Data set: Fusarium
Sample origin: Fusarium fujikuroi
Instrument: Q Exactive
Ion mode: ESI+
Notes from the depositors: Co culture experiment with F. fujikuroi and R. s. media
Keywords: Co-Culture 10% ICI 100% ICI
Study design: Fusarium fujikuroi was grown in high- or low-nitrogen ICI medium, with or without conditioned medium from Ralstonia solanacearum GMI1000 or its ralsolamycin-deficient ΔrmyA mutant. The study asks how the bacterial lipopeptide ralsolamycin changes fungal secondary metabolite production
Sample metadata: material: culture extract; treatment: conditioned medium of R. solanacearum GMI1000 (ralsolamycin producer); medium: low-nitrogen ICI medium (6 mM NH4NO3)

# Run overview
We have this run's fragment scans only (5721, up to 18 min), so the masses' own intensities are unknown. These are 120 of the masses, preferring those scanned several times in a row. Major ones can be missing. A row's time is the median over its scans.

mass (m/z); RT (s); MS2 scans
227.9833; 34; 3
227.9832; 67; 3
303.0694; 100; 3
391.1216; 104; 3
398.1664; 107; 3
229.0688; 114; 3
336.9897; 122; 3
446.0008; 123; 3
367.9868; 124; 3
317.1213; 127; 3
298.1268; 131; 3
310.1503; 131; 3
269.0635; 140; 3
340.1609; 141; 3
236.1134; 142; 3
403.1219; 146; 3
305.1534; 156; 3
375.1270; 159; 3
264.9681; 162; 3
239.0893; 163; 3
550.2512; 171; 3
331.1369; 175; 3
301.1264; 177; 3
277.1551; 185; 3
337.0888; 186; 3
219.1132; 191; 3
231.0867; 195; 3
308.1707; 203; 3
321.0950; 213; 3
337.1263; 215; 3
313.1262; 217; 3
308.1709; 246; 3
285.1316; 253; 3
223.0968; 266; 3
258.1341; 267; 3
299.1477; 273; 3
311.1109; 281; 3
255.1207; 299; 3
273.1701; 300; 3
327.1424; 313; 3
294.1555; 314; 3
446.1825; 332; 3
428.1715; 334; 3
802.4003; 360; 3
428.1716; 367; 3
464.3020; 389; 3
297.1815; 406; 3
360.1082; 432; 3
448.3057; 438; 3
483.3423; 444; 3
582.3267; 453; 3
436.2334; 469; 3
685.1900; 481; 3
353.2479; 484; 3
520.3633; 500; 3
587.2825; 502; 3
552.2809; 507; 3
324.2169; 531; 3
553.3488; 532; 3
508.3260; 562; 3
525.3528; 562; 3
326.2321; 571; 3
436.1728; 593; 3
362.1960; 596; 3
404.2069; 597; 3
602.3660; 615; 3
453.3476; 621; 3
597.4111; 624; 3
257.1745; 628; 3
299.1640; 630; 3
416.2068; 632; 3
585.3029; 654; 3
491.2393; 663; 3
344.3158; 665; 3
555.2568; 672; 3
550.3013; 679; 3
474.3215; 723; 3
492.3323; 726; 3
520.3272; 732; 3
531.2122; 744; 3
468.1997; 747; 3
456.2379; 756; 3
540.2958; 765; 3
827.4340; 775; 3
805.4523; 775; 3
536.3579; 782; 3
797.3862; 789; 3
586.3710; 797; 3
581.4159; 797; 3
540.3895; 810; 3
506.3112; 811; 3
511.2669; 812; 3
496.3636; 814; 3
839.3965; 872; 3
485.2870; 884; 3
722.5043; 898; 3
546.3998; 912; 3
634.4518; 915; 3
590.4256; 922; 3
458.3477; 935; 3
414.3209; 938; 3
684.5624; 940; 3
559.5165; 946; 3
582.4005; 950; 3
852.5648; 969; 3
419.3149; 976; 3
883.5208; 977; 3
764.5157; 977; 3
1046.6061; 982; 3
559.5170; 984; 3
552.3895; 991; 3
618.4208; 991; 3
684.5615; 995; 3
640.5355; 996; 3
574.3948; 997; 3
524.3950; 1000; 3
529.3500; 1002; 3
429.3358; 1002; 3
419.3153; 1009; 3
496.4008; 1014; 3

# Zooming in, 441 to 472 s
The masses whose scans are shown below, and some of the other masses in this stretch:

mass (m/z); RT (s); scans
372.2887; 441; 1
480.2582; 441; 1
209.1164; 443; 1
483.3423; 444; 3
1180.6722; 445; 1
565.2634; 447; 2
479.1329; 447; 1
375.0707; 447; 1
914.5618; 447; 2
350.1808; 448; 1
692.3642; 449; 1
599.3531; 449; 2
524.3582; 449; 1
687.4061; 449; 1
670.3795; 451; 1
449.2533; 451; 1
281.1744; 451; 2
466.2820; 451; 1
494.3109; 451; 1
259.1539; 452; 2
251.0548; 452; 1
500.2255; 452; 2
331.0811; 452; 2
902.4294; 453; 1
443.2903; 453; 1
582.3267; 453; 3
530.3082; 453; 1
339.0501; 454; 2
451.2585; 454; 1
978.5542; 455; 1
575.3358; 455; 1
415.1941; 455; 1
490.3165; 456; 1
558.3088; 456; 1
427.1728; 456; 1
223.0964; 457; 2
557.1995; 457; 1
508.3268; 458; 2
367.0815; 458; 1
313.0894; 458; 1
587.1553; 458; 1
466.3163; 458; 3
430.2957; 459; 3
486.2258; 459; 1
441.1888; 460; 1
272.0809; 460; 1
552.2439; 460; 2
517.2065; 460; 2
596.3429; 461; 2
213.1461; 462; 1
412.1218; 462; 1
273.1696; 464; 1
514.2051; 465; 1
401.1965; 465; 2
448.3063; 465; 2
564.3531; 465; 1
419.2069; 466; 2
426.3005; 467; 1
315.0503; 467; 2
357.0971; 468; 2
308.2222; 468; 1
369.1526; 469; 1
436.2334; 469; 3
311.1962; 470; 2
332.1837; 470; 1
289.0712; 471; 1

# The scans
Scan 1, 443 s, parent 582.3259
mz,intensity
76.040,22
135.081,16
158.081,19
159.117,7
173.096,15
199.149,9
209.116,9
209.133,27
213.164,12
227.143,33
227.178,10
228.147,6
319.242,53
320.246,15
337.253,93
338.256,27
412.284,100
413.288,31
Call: Best ion formula, uncertain: C30H48NO10+. Another ion of the same compound would help confirm this. Confidence 0.58.
Fragment ions:
- m/z 412.284 C26H38NO3+
- m/z 337.253 C24H33O+
- m/z 319.242 C24H31+
- m/z 227.143 C16H19O+
- m/z 213.164 C16H21+
- m/z 209.133 C16H17+
- m/z 199.149 C15H19+
- m/z 173.096 C12H13O+
- m/z 159.117 C12H15+
- m/z 158.081 C7H12NO3+
- m/z 135.081 C9H11O+
- m/z 76.040 C2H6NO2+

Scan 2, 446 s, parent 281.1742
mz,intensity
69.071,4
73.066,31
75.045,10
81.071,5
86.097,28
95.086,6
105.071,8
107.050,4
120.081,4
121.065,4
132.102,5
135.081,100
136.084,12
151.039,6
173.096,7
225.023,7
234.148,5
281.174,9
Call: Low-mass fragments fit 135.081 C9H11O+, 132.102 C6H14NO2+, 105.071 C8H9+, 95.086 C7H11+, 86.097 C5H12N+, 75.045 C3H7O2+. Commonly read as 86.097 (leucine or isoleucine immonium), though other structures fit. No confident formula. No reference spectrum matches.

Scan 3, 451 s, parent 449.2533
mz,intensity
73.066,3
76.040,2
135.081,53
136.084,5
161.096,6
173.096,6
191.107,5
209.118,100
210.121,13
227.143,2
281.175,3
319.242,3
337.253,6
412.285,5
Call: C25H37O7+; most likely C25H36O7 as [M+H]+. No structure assigned. Confidence 0.96. Class: Benzene and substituted derivatives.
Chance of each structure for C25H36O7 [M+H]+:
- CC(C)(c1ccc(OCC(O)CO)cc1)c1ccc(OCC(O)COCCCCO)cc1 (in silico) 11%
- other 89%
Fragment ions:
- m/z 337.253 C24H33O+
- m/z 209.118 C12H17O3+
- m/z 191.107 C12H15O2+
- m/z 173.096 C12H13O+
- m/z 161.096 C11H13O+
- m/z 135.081 C9H11O+

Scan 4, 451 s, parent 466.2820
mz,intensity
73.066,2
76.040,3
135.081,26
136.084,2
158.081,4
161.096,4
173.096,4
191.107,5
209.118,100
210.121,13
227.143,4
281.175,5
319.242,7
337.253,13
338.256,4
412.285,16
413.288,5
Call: C25H40NO7+; most likely C25H36O7 as [M+NH4]+. No structure assigned. Confidence 0.93.
Fragment ions:
- m/z 412.285 C23H40O6+•
- m/z 337.253 C24H33O+
- m/z 319.242 C24H31+
- m/z 281.175 C16H25O4+
- m/z 227.143 C16H19O+
- m/z 209.118 C12H17O3+
- m/z 191.107 C12H15O2+
- m/z 173.096 C12H13O+
- m/z 161.096 C11H13O+
- m/z 135.081 C9H11O+

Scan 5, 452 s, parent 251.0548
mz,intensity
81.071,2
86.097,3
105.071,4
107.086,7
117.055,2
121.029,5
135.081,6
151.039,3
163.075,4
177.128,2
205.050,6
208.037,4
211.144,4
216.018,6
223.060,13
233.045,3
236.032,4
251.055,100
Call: Best formula C12H10O6 as [M+H]+; not identified further.
Fragment ions:
- m/z 251.055 precursor
- m/z 236.032 C11H8O6+•
- m/z 233.045 C12H9O5+
- m/z 223.060 C11H11O5+
- m/z 208.037 C10H8O5+•
- m/z 205.050 C11H9O4+
- m/z 163.075 C10H11O2+
- m/z 151.039 C8H7O3+
- m/z 135.081 C9H11O+
- m/z 121.029 C7H5O2+
- m/z 105.071 C8H9+

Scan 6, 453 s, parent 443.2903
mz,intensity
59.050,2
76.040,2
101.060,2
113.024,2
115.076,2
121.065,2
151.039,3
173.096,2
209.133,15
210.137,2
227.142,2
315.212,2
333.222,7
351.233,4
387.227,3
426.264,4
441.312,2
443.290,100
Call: Best ion formula, uncertain: C26H39N2O4+. Confidence 0.83.
Fragment ions:
- m/z 443.290 precursor
- m/z 426.264 C26H36NO4+
- m/z 351.233 C24H31O2+
- m/z 333.222 C24H29O+
- m/z 315.212 C24H27+
- m/z 209.133 C16H17+
- m/z 173.096 C12H13O+
- m/z 151.039 C8H7O3+
- m/z 121.065 C8H9O+
- m/z 115.076 C6H11O2+
- m/z 113.024 C5H5O3+
- m/z 101.060 C5H9O2+
- m/z 76.040 C2H6NO2+
- m/z 59.050 C3H7O+

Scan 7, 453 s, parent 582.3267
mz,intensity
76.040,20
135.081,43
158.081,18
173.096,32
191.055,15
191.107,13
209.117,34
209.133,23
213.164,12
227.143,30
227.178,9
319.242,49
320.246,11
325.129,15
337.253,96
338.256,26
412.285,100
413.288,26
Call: Formula candidates: C30H48NO10+, score 0.76. If C30H48NO10+: assigned ions: 412.285 C26H38NO3+, 337.253 C24H33O+, 325.129 C16H21O7+, 319.242 C24H31+, 227.143 C16H19O+, 213.164 C16H21+, 209.133 C16H17+, 209.117 C12H17O3+, 191.107 C12H15O2+, 191.055 C7H11O6+, 173.096 C12H13O+, 158.081 C7H12NO3+, 135.081 C9H11O+. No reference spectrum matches.

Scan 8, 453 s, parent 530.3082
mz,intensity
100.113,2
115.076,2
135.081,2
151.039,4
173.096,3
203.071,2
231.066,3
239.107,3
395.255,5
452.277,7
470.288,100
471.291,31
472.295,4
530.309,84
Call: C28H45NNaO7+; most likely C28H45NO7 as [M+Na]+. No structure assigned. Confidence 0.96.
Fragment ions:
- m/z 530.309 precursor
- m/z 470.288 C26H41NNaO5+
- m/z 452.277 C26H39NNaO4+
- m/z 395.255 C24H36NaO3+
- m/z 151.039 C8H7O3+

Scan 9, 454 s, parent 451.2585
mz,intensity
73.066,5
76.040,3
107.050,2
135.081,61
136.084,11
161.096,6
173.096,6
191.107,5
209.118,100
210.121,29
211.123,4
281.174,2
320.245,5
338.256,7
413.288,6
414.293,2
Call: Best ion formula, uncertain: C27H35N2O4+. Confidence 0.60.
Fragment ions:
- m/z 209.118 C12H17O3+
- m/z 191.107 C12H15O2+
- m/z 173.096 C12H13O+
- m/z 161.096 C11H13O+
- m/z 135.081 C9H11O+
- m/z 73.066 C4H9O+

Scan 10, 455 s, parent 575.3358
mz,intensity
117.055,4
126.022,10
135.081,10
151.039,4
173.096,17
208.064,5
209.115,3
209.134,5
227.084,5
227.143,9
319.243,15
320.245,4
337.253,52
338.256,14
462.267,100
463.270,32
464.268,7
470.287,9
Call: C28H51N2O8S+; most likely C28H47NO8S as [M+NH4]+. No structure assigned. Confidence 0.97.
Fragment ions:
- m/z 462.267 C26H40NO4S+
- m/z 337.253 C16H37N2O3S+
- m/z 319.243 C16H35N2O2S+
- m/z 227.143 C16H19O+
- m/z 209.134 C16H17+
- m/z 208.064 C7H14NO4S+
- m/z 173.096 C12H13O+
- m/z 135.081 C9H11O+
- m/z 126.022 C2H8NO3S+

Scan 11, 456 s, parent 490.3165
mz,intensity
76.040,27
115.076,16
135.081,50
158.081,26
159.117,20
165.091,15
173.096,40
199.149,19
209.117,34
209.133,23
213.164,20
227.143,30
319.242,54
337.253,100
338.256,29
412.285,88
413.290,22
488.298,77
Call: Composition C28H44NO6+; not identified further. Confidence 0.97.
Fragment ions:
- m/z 412.285 C26H38NO3+
- m/z 337.253 C24H33O+
- m/z 227.143 C16H19O+
- m/z 213.164 C16H21+
- m/z 209.133 C16H17+
- m/z 209.117 C12H17O3+
- m/z 199.149 C15H19+
- m/z 173.096 C12H13O+
- m/z 165.091 C10H13O2+
- m/z 159.117 C12H15+
- m/z 158.081 C7H12NO3+
- m/z 135.081 C9H11O+
- m/z 115.076 C6H11O2+
- m/z 76.040 C2H6NO2+

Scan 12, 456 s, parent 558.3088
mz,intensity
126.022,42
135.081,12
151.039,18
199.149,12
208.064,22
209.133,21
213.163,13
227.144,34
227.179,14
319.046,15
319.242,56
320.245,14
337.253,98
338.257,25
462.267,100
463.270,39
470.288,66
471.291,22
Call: Appears at about the same time as scan 10, and together they fit one molecule, C28H47NO8S, as [M+NH4]+ there and [M+H]+ here. The ion is then C28H48NO8S+.
Fragment ions:
- m/z 470.288 C25H42O8+•
- m/z 462.267 C26H40NO4S+
- m/z 227.144 C16H19O+
- m/z 213.163 C16H21+
- m/z 209.133 C16H17+
- m/z 208.064 C7H14NO4S+
- m/z 199.149 C15H19+
- m/z 151.039 C8H7O3+
- m/z 135.081 C9H11O+
- m/z 126.022 C2H8NO3S+

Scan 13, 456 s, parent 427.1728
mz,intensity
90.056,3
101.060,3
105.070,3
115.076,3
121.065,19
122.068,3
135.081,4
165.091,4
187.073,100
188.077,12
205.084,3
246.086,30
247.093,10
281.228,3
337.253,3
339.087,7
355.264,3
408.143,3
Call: C22H28NaO7+; most likely C22H28O7 as [M+Na]+. No structure assigned. Confidence 0.93.
Fragment ions:
- m/z 339.087 C17H16NaO6+
- m/z 246.086 C12H15NaO4+•
- m/z 187.073 C10H12NaO2+
- m/z 165.091 C10H13O2+
- m/z 121.065 C8H9O+

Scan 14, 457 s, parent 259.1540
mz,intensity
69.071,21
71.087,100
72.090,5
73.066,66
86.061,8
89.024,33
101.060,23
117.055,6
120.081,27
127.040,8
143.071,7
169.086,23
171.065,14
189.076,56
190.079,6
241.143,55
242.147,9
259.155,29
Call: Precursor loses H2O to 241.143. Low-mass fragments fit 143.071 C7H11O3+, 127.040 C6H7O3+, 120.081 C8H10N+, 117.055 C5H9O3+, 101.060 C5H9O2+, 89.024 C3H5O3+, 86.061 C4H8NO+, 73.066 C4H9O+. Commonly read as 120.081 (phenylalanine immonium), though other structures fit. No confident formula. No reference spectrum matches.

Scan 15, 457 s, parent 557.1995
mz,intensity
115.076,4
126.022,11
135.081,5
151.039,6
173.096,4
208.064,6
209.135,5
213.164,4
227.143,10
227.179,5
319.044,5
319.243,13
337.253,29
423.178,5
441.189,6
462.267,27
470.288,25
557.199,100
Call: C27H34NaO11+; most likely C27H34O11 as [M+Na]+. No structure assigned. Another ion of the same compound would help confirm this. Confidence 0.91.
Fragment ions:
- m/z 557.199 precursor
- m/z 441.189 C23H30NaO7+
- m/z 423.178 C23H28NaO6+
- m/z 227.143 C16H19O+
- m/z 213.164 C16H21+
- m/z 173.096 C12H13O+
- m/z 151.039 C8H7O3+
- m/z 135.081 C9H11O+
- m/z 115.076 C6H11O2+

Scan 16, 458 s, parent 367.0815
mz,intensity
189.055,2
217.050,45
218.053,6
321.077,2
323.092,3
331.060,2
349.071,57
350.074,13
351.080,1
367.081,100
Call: Precursor loses H2O to 349.071. Formula candidates: C20H15O7+, score 0.86. If C20H15O7+: fragments: 349.071 C20H13O6+, 323.092 C19H15O5+, 217.050 C12H9O4+. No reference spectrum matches.

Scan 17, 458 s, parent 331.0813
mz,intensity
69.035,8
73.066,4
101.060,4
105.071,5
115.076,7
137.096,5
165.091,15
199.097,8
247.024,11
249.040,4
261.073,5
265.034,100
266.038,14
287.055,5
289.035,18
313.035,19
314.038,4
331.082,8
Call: Best ion formula, uncertain: C17H15O7+. A better scan would help confirm this. Confidence 0.73.
Fragment ions:
- m/z 331.082 precursor
- m/z 289.035 C14H9O7+
- m/z 287.055 C15H11O6+
- m/z 265.034 C12H9O7+
- m/z 249.040 C12H9O6+
- m/z 247.024 C12H7O6+
- m/z 105.071 C8H9+
- m/z 69.035 C4H5O+

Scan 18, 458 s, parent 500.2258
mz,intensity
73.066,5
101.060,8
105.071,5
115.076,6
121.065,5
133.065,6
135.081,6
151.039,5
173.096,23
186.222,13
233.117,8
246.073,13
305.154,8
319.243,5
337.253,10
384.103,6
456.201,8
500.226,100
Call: Low-mass fragments fit 135.081 C9H11O+, 121.065 C8H9O+, 115.076 C6H11O2+, 105.071 C8H9+, 101.060 C5H9O2+. Formula candidates: C27H34NO8+, score 0.47; C25H35NNaO8+, score 0.20. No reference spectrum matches.

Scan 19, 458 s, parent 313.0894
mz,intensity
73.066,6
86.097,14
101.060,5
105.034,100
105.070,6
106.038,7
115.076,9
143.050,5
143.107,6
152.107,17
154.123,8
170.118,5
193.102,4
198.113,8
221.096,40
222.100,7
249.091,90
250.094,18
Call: Low-mass fragments fit 143.107 C8H15O2+, 115.076 C6H11O2+, 105.070 C8H9+, 101.060 C5H9O2+, 86.097 C5H12N+, 73.066 C4H9O+. No confident formula. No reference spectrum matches.

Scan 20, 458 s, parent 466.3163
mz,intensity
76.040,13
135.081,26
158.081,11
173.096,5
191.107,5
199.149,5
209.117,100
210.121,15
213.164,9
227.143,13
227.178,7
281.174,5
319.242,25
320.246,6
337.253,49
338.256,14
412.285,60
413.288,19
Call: [M+H]+ of C26H43NO6, probably glycocholic acid, CC(CCC(=O)NCC(=O)O)C1CCC2C3C(O)CC4CC(O)CCC4(C)C3CC(O)C12C. Confidence 0.81.
Chance of each structure for C26H43NO6 [M+H]+:
- glycocholic acid, CC(CCC(=O)NCC(=O)O)C1CCC2C3C(O)CC4CC(O)CCC4(C)C3CC(O)C12C 81%
- other 19%
Fragment ions:
- m/z 412.285 C26H38NO3+
- m/z 337.253 C24H33O+
- m/z 319.242 C24H31+
- m/z 281.174 C16H25O4+
- m/z 227.143 C16H19O+
- m/z 213.164 C16H21+
- m/z 209.117 C12H17O3+
- m/z 199.149 C15H19+
- m/z 191.107 C12H15O2+
- m/z 173.096 C12H13O+
- m/z 158.081 C7H12NO3+ from *C(C)CCC(=O)NCC(=O)O
- m/z 135.081 C9H11O+
- m/z 76.040 C2H6NO2+

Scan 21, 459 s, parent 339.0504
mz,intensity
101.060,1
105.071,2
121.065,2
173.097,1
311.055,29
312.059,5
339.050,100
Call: Low-mass fragments fit 121.065 C8H9O+, 105.071 C8H9+. Formula candidates: C18H11O7+, score 0.67. If right, neutral C18H10O7, [M+H]+. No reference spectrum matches.

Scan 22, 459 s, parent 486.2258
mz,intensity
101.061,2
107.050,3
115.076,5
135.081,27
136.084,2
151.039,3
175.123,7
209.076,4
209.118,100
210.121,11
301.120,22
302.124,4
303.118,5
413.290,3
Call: Best ion formula, uncertain: C24H37ClNO7+. Confidence 0.54.
Fragment ions:
- m/z 301.120 C15H22ClO4+
- m/z 209.118 C12H17O3+
- m/z 135.081 C9H11O+
- m/z 115.076 C6H11O2+

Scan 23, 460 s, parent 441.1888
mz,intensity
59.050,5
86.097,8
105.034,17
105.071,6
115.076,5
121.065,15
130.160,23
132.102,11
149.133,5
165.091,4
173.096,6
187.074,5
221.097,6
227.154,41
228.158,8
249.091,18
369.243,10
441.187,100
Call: Low-mass fragments fit 149.133 C11H17+, 132.102 C6H14NO2+, 130.160 C8H20N+, 121.065 C8H9O+, 115.076 C6H11O2+, 105.071 C8H9+, 86.097 C5H12N+. Commonly read as 86.097 (leucine or isoleucine immonium), though other structures fit. No confident formula. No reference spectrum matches.

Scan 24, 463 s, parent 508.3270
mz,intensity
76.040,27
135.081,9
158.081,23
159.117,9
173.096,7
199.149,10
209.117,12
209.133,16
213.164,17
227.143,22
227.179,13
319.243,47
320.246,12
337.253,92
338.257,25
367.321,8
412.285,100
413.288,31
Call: Elutes with scan 8, and the two masses fit one molecule, C28H45NO7, as [M+Na]+ there and [M+H]+ here. So this ion is probably C28H46NO7+.

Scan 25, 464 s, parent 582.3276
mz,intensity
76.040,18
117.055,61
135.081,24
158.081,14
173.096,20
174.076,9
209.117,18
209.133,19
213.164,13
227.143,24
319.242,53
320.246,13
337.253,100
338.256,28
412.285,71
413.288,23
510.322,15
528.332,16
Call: Formula candidates: C30H48NO10+, score 0.78. If C30H48NO10+: fragments: 412.285 C26H38NO3+, 337.253 C24H33O+, 319.242 C24H31+, 227.143 C16H19O+, 213.164 C16H21+, 209.133 C16H17+, 209.117 C12H17O3+, 174.076 C7H12NO4+, 173.096 C12H13O+, 158.081 C7H12NO3+, 135.081 C9H11O+, 117.055 C5H9O3+. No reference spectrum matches.

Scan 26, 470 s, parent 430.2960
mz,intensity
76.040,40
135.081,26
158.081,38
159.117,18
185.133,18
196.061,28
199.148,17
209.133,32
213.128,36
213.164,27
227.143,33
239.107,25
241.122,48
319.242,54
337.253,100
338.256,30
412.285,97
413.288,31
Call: [M+H-2H2O]+ of C26H43NO6; probably glycocholic acid, CC(CCC(=O)NCC(=O)O)C1CCC2C3C(O)CC4CC(O)CCC4(C)C3CC(O)C12C or a near isomer. Confidence 0.79.
Chance of each structure for C26H43NO6 [M+H-2H2O]+:
- glycocholic acid, CC(CCC(=O)NCC(=O)O)C1CCC2C3C(O)CC4CC(O)CCC4(C)C3CC(O)C12C 36%
- CC(CCC(=O)NCC(=O)O)C1CCC2C3(O)CCC4CC(O)CCC4(C)C3CC(O)C12C 5%
- other 59%
Fragment ions:
- m/z 412.285 C26H38NO3+
- m/z 337.253 C24H33O+
- m/z 319.242 C24H31+
- m/z 241.122 C16H17O2+
- m/z 227.143 C16H19O+
- m/z 213.164 C16H21+
- m/z 213.128 C15H17O+
- m/z 209.133 C16H17+
- m/z 199.148 C15H19+
- m/z 196.061 C9H10NO4+
- m/z 185.133 C14H17+
- m/z 159.117 C12H15+
- m/z 158.081 C7H12NO3+
- m/z 135.081 C9H11O+
- m/z 76.040 C2H6NO2+

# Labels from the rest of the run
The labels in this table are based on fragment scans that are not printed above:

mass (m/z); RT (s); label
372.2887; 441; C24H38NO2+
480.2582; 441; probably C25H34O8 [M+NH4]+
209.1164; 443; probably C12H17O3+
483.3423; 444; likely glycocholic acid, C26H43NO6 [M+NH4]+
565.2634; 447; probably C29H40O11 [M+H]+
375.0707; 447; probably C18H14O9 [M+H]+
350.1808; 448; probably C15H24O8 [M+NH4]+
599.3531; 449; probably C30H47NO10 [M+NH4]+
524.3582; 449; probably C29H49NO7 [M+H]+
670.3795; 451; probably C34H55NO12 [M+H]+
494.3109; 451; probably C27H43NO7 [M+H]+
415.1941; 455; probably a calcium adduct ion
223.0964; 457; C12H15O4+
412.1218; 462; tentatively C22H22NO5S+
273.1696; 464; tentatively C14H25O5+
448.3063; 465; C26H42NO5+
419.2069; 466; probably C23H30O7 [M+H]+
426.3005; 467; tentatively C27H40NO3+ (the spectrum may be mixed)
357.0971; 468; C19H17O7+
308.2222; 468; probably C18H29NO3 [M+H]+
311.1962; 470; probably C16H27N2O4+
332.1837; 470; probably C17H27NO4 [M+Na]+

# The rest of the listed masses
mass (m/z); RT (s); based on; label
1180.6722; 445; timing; probably [2M+NH4]+ of the molecule that gives 599.3531 (C30H47NO10)
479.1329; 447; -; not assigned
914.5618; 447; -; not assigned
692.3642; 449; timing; probably [M+Na]+ of the molecule that gives 670.3795 (C34H55NO12)
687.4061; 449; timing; probably [M+NH4]+ of the molecule that gives 670.3795 (C34H55NO12)
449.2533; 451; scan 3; probably C25H36O7 [M+H]+
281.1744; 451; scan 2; not assigned
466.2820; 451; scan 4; probably C25H36O7 [M+NH4]+
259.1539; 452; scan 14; not assigned
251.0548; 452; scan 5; probably C12H10O6 [M+H]+
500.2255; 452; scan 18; not assigned
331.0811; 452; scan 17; tentatively C17H15O7+
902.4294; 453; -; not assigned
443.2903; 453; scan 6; tentatively C26H39N2O4+
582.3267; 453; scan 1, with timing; probably [M+H]+ of the molecule that gives 599.3531 (C30H47NO10)
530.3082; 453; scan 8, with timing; probably [M+Na]+ of the molecule that gives 508.3268 (C28H45NO7)
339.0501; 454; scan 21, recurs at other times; not assigned (perhaps background, or a peak's tail)
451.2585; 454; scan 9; tentatively C27H35N2O4+
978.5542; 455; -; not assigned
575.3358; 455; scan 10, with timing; probably [M+NH4]+ of the molecule that gives 558.3088 (C28H47NO8S)
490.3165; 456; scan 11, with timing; probably [M+H-H2O]+ of the molecule that gives 508.3268 (C28H45NO7)
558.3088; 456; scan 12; probably C28H47NO8S [M+H]+
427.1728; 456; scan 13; probably C22H28O7 [M+Na]+
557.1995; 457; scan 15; probably C27H34O11 [M+Na]+
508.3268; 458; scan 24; probably C28H45NO7 [M+H]+
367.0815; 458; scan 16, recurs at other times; not assigned (perhaps background, or a peak's tail)
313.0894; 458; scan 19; not assigned
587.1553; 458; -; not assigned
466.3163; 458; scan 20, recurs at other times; likely glycocholic acid, C26H43NO6 [M+H]+ (perhaps background, or a peak's tail)
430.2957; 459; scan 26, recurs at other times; likely glycocholic acid or an isomer, C26H43NO6 [M+H-2H2O]+ (perhaps background, or a peak's tail)
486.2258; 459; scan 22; tentatively C24H37ClNO7+
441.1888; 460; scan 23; not assigned
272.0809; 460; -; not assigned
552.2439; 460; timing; probably [M+NH4]+ of the molecule that gives 557.1995 (C27H34O11)
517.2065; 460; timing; probably [M+H-H2O]+ of the molecule that gives 557.1995 (C27H34O11)
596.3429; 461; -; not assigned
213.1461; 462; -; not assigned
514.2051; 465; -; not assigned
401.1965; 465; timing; probably [M+H-H2O]+ of the molecule that gives 419.2069 (C23H30O7)
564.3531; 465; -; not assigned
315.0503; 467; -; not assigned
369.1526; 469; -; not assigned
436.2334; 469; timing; probably [M+NH4]+ of the molecule that gives 419.2069 (C23H30O7)
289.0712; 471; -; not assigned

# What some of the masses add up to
- At 449 s, 3 masses probably come from one molecule, C30H47NO10: 599.3531 [M+NH4]+, 582.3267 [M+H]+ and 1180.6722 [2M+NH4]+.
- At 451 s, 3 masses probably come from one molecule, C34H55NO12: 670.3795 [M+H]+, 692.3642 [M+Na]+ and 687.4061 [M+NH4]+.
- At 456 s, 2 masses probably come from one molecule, C28H47NO8S: 558.3088 [M+H]+ and 575.3358 [M+NH4]+.
- At 457 s, 3 masses probably come from one molecule, C27H34O11: 557.1995 [M+Na]+, 552.2439 [M+NH4]+ and 517.2065 [M+H-H2O]+.
- At 458 s, 3 masses probably come from one molecule, C28H45NO7: 508.3268 [M+H]+, 530.3082 [M+Na]+ and 490.3165 [M+H-H2O]+.
- At 466 s, 3 masses probably come from one molecule, C23H30O7: 419.2069 [M+H]+, 436.2334 [M+NH4]+ and 401.1965 [M+H-H2O]+.